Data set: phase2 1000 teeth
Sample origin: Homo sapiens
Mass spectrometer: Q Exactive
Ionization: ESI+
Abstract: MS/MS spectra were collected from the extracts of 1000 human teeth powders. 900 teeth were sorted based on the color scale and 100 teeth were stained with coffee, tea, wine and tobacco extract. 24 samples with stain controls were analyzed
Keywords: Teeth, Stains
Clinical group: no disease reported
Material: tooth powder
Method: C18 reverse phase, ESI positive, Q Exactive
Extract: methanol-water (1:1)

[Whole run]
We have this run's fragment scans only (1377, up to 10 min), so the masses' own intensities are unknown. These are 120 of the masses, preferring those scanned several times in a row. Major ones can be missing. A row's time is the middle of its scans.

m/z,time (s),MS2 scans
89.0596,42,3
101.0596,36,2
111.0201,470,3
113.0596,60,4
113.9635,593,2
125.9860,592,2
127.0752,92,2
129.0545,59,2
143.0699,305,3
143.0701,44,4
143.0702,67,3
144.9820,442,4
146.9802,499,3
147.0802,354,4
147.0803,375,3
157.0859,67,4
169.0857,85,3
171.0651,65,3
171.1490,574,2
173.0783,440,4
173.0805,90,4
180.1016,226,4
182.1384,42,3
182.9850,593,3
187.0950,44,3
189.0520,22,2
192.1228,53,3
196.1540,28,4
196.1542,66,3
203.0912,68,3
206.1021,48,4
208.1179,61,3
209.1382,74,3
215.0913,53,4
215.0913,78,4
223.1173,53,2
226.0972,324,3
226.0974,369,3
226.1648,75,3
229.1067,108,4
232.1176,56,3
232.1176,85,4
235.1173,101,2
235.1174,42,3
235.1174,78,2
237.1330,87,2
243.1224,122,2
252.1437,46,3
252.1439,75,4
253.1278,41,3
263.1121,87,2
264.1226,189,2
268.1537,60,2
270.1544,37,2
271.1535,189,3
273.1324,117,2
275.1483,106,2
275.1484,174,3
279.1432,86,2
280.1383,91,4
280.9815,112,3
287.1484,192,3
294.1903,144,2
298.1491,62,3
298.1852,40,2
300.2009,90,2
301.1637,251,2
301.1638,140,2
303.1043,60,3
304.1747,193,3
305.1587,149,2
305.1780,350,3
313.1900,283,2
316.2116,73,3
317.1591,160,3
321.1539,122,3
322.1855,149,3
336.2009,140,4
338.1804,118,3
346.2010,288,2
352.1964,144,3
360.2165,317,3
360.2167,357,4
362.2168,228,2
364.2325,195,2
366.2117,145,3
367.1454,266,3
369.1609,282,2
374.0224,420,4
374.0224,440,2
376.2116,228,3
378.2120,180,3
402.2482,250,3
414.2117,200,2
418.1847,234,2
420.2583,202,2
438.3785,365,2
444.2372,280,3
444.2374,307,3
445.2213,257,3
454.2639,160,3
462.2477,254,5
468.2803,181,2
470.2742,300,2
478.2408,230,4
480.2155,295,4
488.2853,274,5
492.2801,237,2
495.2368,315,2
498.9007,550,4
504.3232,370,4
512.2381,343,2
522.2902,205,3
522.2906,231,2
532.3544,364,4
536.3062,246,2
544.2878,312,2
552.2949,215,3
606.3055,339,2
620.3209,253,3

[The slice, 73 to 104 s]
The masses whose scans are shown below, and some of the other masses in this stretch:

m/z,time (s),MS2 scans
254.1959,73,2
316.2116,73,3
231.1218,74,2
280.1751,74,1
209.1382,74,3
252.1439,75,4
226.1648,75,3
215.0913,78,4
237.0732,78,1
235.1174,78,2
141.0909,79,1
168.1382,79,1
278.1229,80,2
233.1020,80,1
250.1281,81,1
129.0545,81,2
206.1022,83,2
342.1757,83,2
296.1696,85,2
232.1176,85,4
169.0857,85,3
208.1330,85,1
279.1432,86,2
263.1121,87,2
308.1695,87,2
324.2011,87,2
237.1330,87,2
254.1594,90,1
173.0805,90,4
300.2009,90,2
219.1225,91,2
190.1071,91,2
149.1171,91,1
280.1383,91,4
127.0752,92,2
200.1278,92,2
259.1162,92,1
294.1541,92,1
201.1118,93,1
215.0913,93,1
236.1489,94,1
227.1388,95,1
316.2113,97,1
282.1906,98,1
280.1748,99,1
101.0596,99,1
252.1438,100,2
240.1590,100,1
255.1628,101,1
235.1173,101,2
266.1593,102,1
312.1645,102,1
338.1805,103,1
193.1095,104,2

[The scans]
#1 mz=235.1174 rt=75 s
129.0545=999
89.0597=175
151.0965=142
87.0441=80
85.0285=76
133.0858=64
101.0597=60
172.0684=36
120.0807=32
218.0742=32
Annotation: Peaks explained: 129.0545 C6H9O3+, 89.0597 C4H9O2+. Composition C10H19O6+; not identified further.

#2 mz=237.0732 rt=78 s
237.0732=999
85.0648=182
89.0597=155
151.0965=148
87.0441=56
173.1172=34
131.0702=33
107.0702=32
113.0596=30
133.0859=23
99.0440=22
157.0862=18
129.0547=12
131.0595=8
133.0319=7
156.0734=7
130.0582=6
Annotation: Best ion formula, uncertain: C10H14NaO5+. This ion alone may not settle the call.

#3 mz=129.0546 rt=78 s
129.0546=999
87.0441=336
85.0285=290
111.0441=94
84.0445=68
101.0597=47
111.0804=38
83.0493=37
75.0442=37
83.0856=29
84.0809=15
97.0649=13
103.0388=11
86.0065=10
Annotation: Peaks explained: 111.0441 C6H7O2+, 101.0597 C5H9O2+, 87.0441 C4H7O2+, 85.0285 C4H5O2+. Composition C6H9O3+; not identified further.

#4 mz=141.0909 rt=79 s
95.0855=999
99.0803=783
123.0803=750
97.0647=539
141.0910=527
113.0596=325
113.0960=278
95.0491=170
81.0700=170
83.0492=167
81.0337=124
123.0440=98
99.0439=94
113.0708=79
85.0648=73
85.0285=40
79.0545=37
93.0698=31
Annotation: Fragment formulas: 123.0803 C8H11O+, 113.0960 C7H13O+, 113.0596 C6H9O2+, 99.0803 C6H11O+, 97.0647 C6H9O+, 95.0855 C7H11+. Composition C8H13O2+; not identified further.

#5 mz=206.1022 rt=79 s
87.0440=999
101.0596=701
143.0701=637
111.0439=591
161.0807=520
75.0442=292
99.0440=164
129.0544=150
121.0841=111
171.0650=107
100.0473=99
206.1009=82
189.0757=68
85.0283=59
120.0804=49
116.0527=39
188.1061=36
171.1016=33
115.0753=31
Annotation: Fragments: 101.0596 C5H9O2+, 87.0440 C4H7O2+. Composition C8H16NO5+; not identified further.

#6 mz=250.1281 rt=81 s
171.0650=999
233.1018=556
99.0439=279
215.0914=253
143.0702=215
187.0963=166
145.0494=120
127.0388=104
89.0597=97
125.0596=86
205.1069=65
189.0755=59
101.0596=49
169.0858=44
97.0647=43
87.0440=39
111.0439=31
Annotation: Fragment formulas: 233.1018 C10H17O6+, 215.0914 C10H15O5+, 171.0650 C8H11O4+, 99.0439 C5H7O2+. Ion C10H20NO6+, likely [M+NH4]+ of C10H16O6; structure open.

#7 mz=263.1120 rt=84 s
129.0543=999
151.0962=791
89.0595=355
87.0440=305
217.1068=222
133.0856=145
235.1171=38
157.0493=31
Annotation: Peaks explained: 151.0962 C6H15O4+, 129.0543 C6H9O3+. Composition C11H19O7+; not identified further.
Possible structures for C11H18O7 [M+H]+ (probability):
  8% O=C1CCC(O)C(=O)OCCOCCOCCO1 (in silico)
  4% CC(=COCCOCCOCCO)C(=O)OC=O
  3% 1,4,7,10,13-pentaoxacyclohexadecane-14,16-dione, O=C1CC(=O)OCCOCCOCCOCCO1
  85% other

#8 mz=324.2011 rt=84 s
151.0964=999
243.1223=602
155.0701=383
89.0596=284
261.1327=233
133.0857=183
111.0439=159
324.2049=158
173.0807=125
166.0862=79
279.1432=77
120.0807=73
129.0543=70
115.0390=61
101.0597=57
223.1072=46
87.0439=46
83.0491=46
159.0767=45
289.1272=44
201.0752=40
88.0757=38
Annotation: Peaks explained: 261.1327 C12H21O6+, 243.1223 C12H19O5+, 155.0701 C8H11O3+, 151.0964 C6H15O4+, 133.0857 C6H13O3+, 89.0596 C4H9O2+. Ion C14H30NO7+, likely [M+NH4]+ of C14H26O7; structure open.

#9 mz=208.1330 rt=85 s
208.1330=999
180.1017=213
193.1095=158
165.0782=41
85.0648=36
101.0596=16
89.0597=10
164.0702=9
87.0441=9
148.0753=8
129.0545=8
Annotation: Assigned ions: 180.1017 C10H14NO2+, 101.0596 C5H9O2+, 85.0648 C5H9O+. Composition C12H18NO2+; not identified further. Class: Benzene and substituted derivatives.

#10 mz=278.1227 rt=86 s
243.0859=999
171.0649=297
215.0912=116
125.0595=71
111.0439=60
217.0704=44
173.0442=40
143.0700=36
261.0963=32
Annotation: Assigned product ions: 243.0859 C11H15O6+, 215.0912 C10H15O5+, 171.0649 C8H11O4+, 125.0595 C7H9O2+. Ion C11H20NO7+, likely [M+NH4]+ of C11H16O7; structure open.

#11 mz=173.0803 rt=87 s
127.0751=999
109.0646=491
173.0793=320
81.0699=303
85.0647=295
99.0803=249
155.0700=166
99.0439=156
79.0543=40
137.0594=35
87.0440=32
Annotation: Fragment formulas: 127.0751 C7H11O2+, 109.0646 C7H9O+, 85.0647 C5H9O+, 81.0699 C6H9+. Composition C8H13O4+; not identified further.

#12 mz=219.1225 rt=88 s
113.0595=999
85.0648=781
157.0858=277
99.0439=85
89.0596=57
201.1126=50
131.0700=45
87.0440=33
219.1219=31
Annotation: Fragment formulas: 157.0858 C8H13O3+, 113.0595 C6H9O2+, 85.0648 C5H9O+. Ion C10H19O5+, likely [M+H]+ of C10H18O5; structure open.
Possible structures for C10H18O5 [M+H]+ (probability):
  17% CC(=O)CCCC(=O)OCCOCCO (in silico)
  83% other

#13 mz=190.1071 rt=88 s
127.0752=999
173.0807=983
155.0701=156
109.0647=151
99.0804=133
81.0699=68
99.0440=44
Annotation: Peaks explained: 173.0807 C8H13O4+, 155.0701 C8H11O3+, 127.0752 C7H11O2+, 109.0647 C7H9O+, 99.0804 C6H11O+, 81.0699 C6H9+. Composition C8H16NO4+; not identified further.

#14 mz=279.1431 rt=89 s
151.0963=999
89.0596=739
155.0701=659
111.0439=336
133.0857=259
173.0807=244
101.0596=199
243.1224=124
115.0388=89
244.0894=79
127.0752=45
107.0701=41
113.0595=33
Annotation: Fragments: 151.0963 C6H15O4+, 89.0596 C4H9O2+. Ion C12H23O7+, likely [M+H]+ of C12H22O7; structure open.

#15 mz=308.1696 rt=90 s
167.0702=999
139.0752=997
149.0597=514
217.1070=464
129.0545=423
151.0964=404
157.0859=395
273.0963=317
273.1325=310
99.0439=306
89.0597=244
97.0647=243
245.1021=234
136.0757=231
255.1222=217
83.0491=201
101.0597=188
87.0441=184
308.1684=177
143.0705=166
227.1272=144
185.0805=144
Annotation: Precursor loses H2O + NH3 to 273.1325, C3H9NO2 to 217.1070. Best ion formula, uncertain: C13H26NO7+.

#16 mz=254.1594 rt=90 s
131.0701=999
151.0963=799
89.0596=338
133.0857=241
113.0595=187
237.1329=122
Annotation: Fragment formulas: 151.0963 C6H15O4+, 133.0857 C6H13O3+, 131.0701 C6H11O3+, 89.0596 C4H9O2+. Composition C10H24NO6+; not identified further.

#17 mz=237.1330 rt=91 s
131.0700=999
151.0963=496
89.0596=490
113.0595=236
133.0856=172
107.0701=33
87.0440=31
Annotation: Peaks explained: 151.0963 C6H15O4+, 131.0700 C6H11O3+, 113.0595 C6H9O2+, 89.0596 C4H9O2+. Ion C10H21O6+, likely [M+H]+ of C10H20O6; structure open.
Possible structures for C10H20O6 [M+H]+ (probability):
  8% CC(O)CC(=O)OCCOCCOCCO (in silico)
  7% O=C(CCCO)OCCOCCOCCO (in silico)
  85% other

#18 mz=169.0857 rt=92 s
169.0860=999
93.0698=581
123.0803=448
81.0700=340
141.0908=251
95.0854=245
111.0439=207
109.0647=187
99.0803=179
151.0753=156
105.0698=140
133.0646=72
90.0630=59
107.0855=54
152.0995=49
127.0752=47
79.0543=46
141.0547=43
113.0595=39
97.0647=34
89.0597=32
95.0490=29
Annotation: Peaks explained: 141.0908 C8H13O2+, 123.0803 C8H11O+, 111.0439 C6H7O2+, 95.0854 C7H11+, 93.0698 C7H9+, 81.0700 C6H9+. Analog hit: Terrein | CCCC1CC(=O)C(=O)C1=O | [M+H]+ | delta +14.0157 | +CH2. Ion C9H13O3+, neutral C9H12O3. The scaffold is a hypothesis.

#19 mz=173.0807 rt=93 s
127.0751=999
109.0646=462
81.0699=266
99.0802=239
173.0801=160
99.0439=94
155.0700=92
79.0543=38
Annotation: Assigned ions: 127.0751 C7H11O2+, 109.0646 C7H9O+, 81.0699 C6H9+. Composition C8H13O4+; not identified further.

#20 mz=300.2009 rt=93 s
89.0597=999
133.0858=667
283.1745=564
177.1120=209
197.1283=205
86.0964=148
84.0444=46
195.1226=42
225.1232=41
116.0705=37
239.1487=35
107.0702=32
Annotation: Peaks explained: 283.1745 C12H27O7+, 195.1226 C8H19O5+, 133.0858 C6H13O3+, 89.0597 C4H9O2+. [M+NH4]+ of C12H26O7: Hexaethylene glycol, OCCOCCOCCOCCOCCOCCO. Class: Organooxygen compounds.
Possible structures for C12H26O7 [M+NH4]+ (probability):
  92% Hexaethylene glycol, OCCOCCOCCOCCOCCOCCO
  8% other

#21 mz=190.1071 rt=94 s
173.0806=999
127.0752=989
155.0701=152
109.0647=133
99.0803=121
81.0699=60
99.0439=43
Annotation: Assigned ions: 173.0806 C8H13O4+, 127.0752 C7H11O2+. Composition C8H16NO4+; not identified further.

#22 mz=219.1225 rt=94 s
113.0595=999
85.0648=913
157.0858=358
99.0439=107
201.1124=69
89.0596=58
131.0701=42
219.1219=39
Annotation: Peaks explained: 157.0858 C8H13O3+, 113.0595 C6H9O2+, 99.0439 C5H7O2+, 85.0648 C5H9O+. Composition C10H19O5+; not identified further.

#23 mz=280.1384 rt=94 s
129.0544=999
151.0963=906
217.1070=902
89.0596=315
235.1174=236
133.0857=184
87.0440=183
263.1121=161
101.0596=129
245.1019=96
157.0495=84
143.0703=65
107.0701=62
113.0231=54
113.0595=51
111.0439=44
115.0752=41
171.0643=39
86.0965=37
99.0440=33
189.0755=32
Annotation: Fragments: 151.0963 C6H15O4+, 129.0544 C6H9O3+. Best ion formula, uncertain: C11H22NO7+.

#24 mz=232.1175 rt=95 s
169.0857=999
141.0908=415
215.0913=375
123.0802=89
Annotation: Assigned product ions: 215.0913 C10H15O5+, 169.0857 C9H13O3+, 141.0908 C8H13O2+. Composition C10H18NO5+; not identified further.

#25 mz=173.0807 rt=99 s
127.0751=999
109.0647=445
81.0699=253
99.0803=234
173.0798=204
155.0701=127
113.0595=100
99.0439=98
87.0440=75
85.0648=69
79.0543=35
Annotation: Fragment formulas: 155.0701 C8H11O3+, 127.0751 C7H11O2+, 113.0595 C6H9O2+, 109.0647 C7H9O+, 99.0803 C6H11O+, 81.0699 C6H9+. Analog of Terrein (CCCC1CC(=O)C(=O)C1=O); mass difference +18.0106, +H2O. That gives C8H13O4+. The formula is firmer than the structure.

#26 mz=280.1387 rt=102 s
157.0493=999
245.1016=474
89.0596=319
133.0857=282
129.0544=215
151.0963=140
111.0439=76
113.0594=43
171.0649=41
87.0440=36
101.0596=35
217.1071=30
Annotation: Precursor loses H2O + NH3 to 245.1016, C5H7NO3 to 151.0963. Assigned product ions: 245.1016 C11H17O6+, 133.0857 C6H13O3+, 89.0596 C4H9O2+. Best ion formula, uncertain: C11H22NO7+.

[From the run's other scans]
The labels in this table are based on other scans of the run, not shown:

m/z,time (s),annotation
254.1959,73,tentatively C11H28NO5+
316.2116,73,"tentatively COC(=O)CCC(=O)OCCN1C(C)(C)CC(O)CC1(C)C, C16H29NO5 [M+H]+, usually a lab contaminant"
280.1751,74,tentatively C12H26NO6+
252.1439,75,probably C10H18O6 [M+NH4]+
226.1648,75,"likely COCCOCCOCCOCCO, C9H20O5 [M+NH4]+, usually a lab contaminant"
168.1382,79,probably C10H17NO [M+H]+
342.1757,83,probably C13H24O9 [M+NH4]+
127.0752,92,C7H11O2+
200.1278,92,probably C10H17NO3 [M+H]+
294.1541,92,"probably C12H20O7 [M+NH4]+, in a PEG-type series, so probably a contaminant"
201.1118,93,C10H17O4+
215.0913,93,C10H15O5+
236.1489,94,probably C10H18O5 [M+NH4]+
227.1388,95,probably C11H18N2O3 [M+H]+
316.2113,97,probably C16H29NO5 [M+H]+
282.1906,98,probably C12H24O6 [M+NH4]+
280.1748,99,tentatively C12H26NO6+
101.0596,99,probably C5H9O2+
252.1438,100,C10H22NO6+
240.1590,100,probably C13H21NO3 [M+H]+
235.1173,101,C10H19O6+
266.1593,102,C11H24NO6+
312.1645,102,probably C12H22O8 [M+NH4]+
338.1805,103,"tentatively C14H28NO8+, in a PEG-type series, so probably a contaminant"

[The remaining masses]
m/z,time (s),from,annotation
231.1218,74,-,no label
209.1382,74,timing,"probably [M+H]+ of the molecule that gives 226.1648 (likely COCCOCCOCCOCCO), usually a lab contaminant"
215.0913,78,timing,"probably [M+H-H2O]+ of the molecule that gives 250.1281 (C10H16O6), in a PEG-type series, so probably a contaminant"
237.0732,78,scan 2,tentatively C10H14NaO5+
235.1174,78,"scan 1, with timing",probably [M+H]+ of the molecule that gives 252.1439 (C10H18O6)
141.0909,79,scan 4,C8H13O2+
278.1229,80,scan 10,probably C11H16O7 [M+NH4]+
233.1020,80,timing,"probably [M+H]+ of the molecule that gives 250.1281 (C10H16O6), in a PEG-type series, so probably a contaminant"
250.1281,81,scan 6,"probably C10H16O6 [M+NH4]+, in a PEG-type series, so probably a contaminant"
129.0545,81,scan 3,C6H9O3+
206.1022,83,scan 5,"C8H16NO5+, in a PEG-type series, so probably a contaminant"
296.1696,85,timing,probably [M+NH4]+ of the molecule that gives 279.1432 (C12H22O7)
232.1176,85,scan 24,C10H18NO5+
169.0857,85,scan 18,probably C9H12O3 [M+H]+
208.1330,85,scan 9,C12H18NO2+
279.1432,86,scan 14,probably C12H22O7 [M+H]+
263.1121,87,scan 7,C11H19O7+
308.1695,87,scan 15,tentatively C13H26NO7+
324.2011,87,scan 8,probably C14H26O7 [M+NH4]+
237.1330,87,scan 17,probably C10H20O6 [M+H]+
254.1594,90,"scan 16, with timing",probably [M+NH4]+ of the molecule that gives 237.1330 (C10H20O6)
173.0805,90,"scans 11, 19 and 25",C8H13O4+
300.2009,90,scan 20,"Hexaethylene glycol, C12H26O7 [M+NH4]+, usually a lab contaminant"
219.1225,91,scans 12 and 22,probably C10H18O5 [M+H]+
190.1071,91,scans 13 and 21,C8H16NO4+
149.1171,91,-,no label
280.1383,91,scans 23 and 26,tentatively C11H22NO7+
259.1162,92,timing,"probably [M+H-H2O]+ of the molecule that gives 294.1541 (C12H20O7), in a PEG-type series, so probably a contaminant"
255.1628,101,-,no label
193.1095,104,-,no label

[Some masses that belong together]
- At 75 s, 2 masses probably come from one molecule, C10H18O6: 252.1439 [M+NH4]+ and 235.1174 [M+H]+.
- At 75 s, 2 masses probably come from one molecule, likely COCCOCCOCCOCCO (C9H20O5), usually a lab contaminant: 226.1648 [M+NH4]+ and 209.1382 [M+H]+.
- At 81 s, 3 masses probably come from one molecule, C10H16O6, in a PEG-type series, so probably a contaminant: 250.1281 [M+NH4]+, 233.1020 [M+H]+ and 215.0913 [M+H-H2O]+.
- At 86 s, 2 masses probably come from one molecule, C12H22O7: 279.1432 [M+H]+ and 296.1696 [M+NH4]+.
- At 87 s, 2 masses probably come from one molecule, C10H20O6: 237.1330 [M+H]+ and 254.1594 [M+NH4]+.
- At 92 s, 2 masses probably come from one molecule, C12H20O7, in a PEG-type series, so probably a contaminant: 294.1541 [M+NH4]+ and 259.1162 [M+H-H2O]+.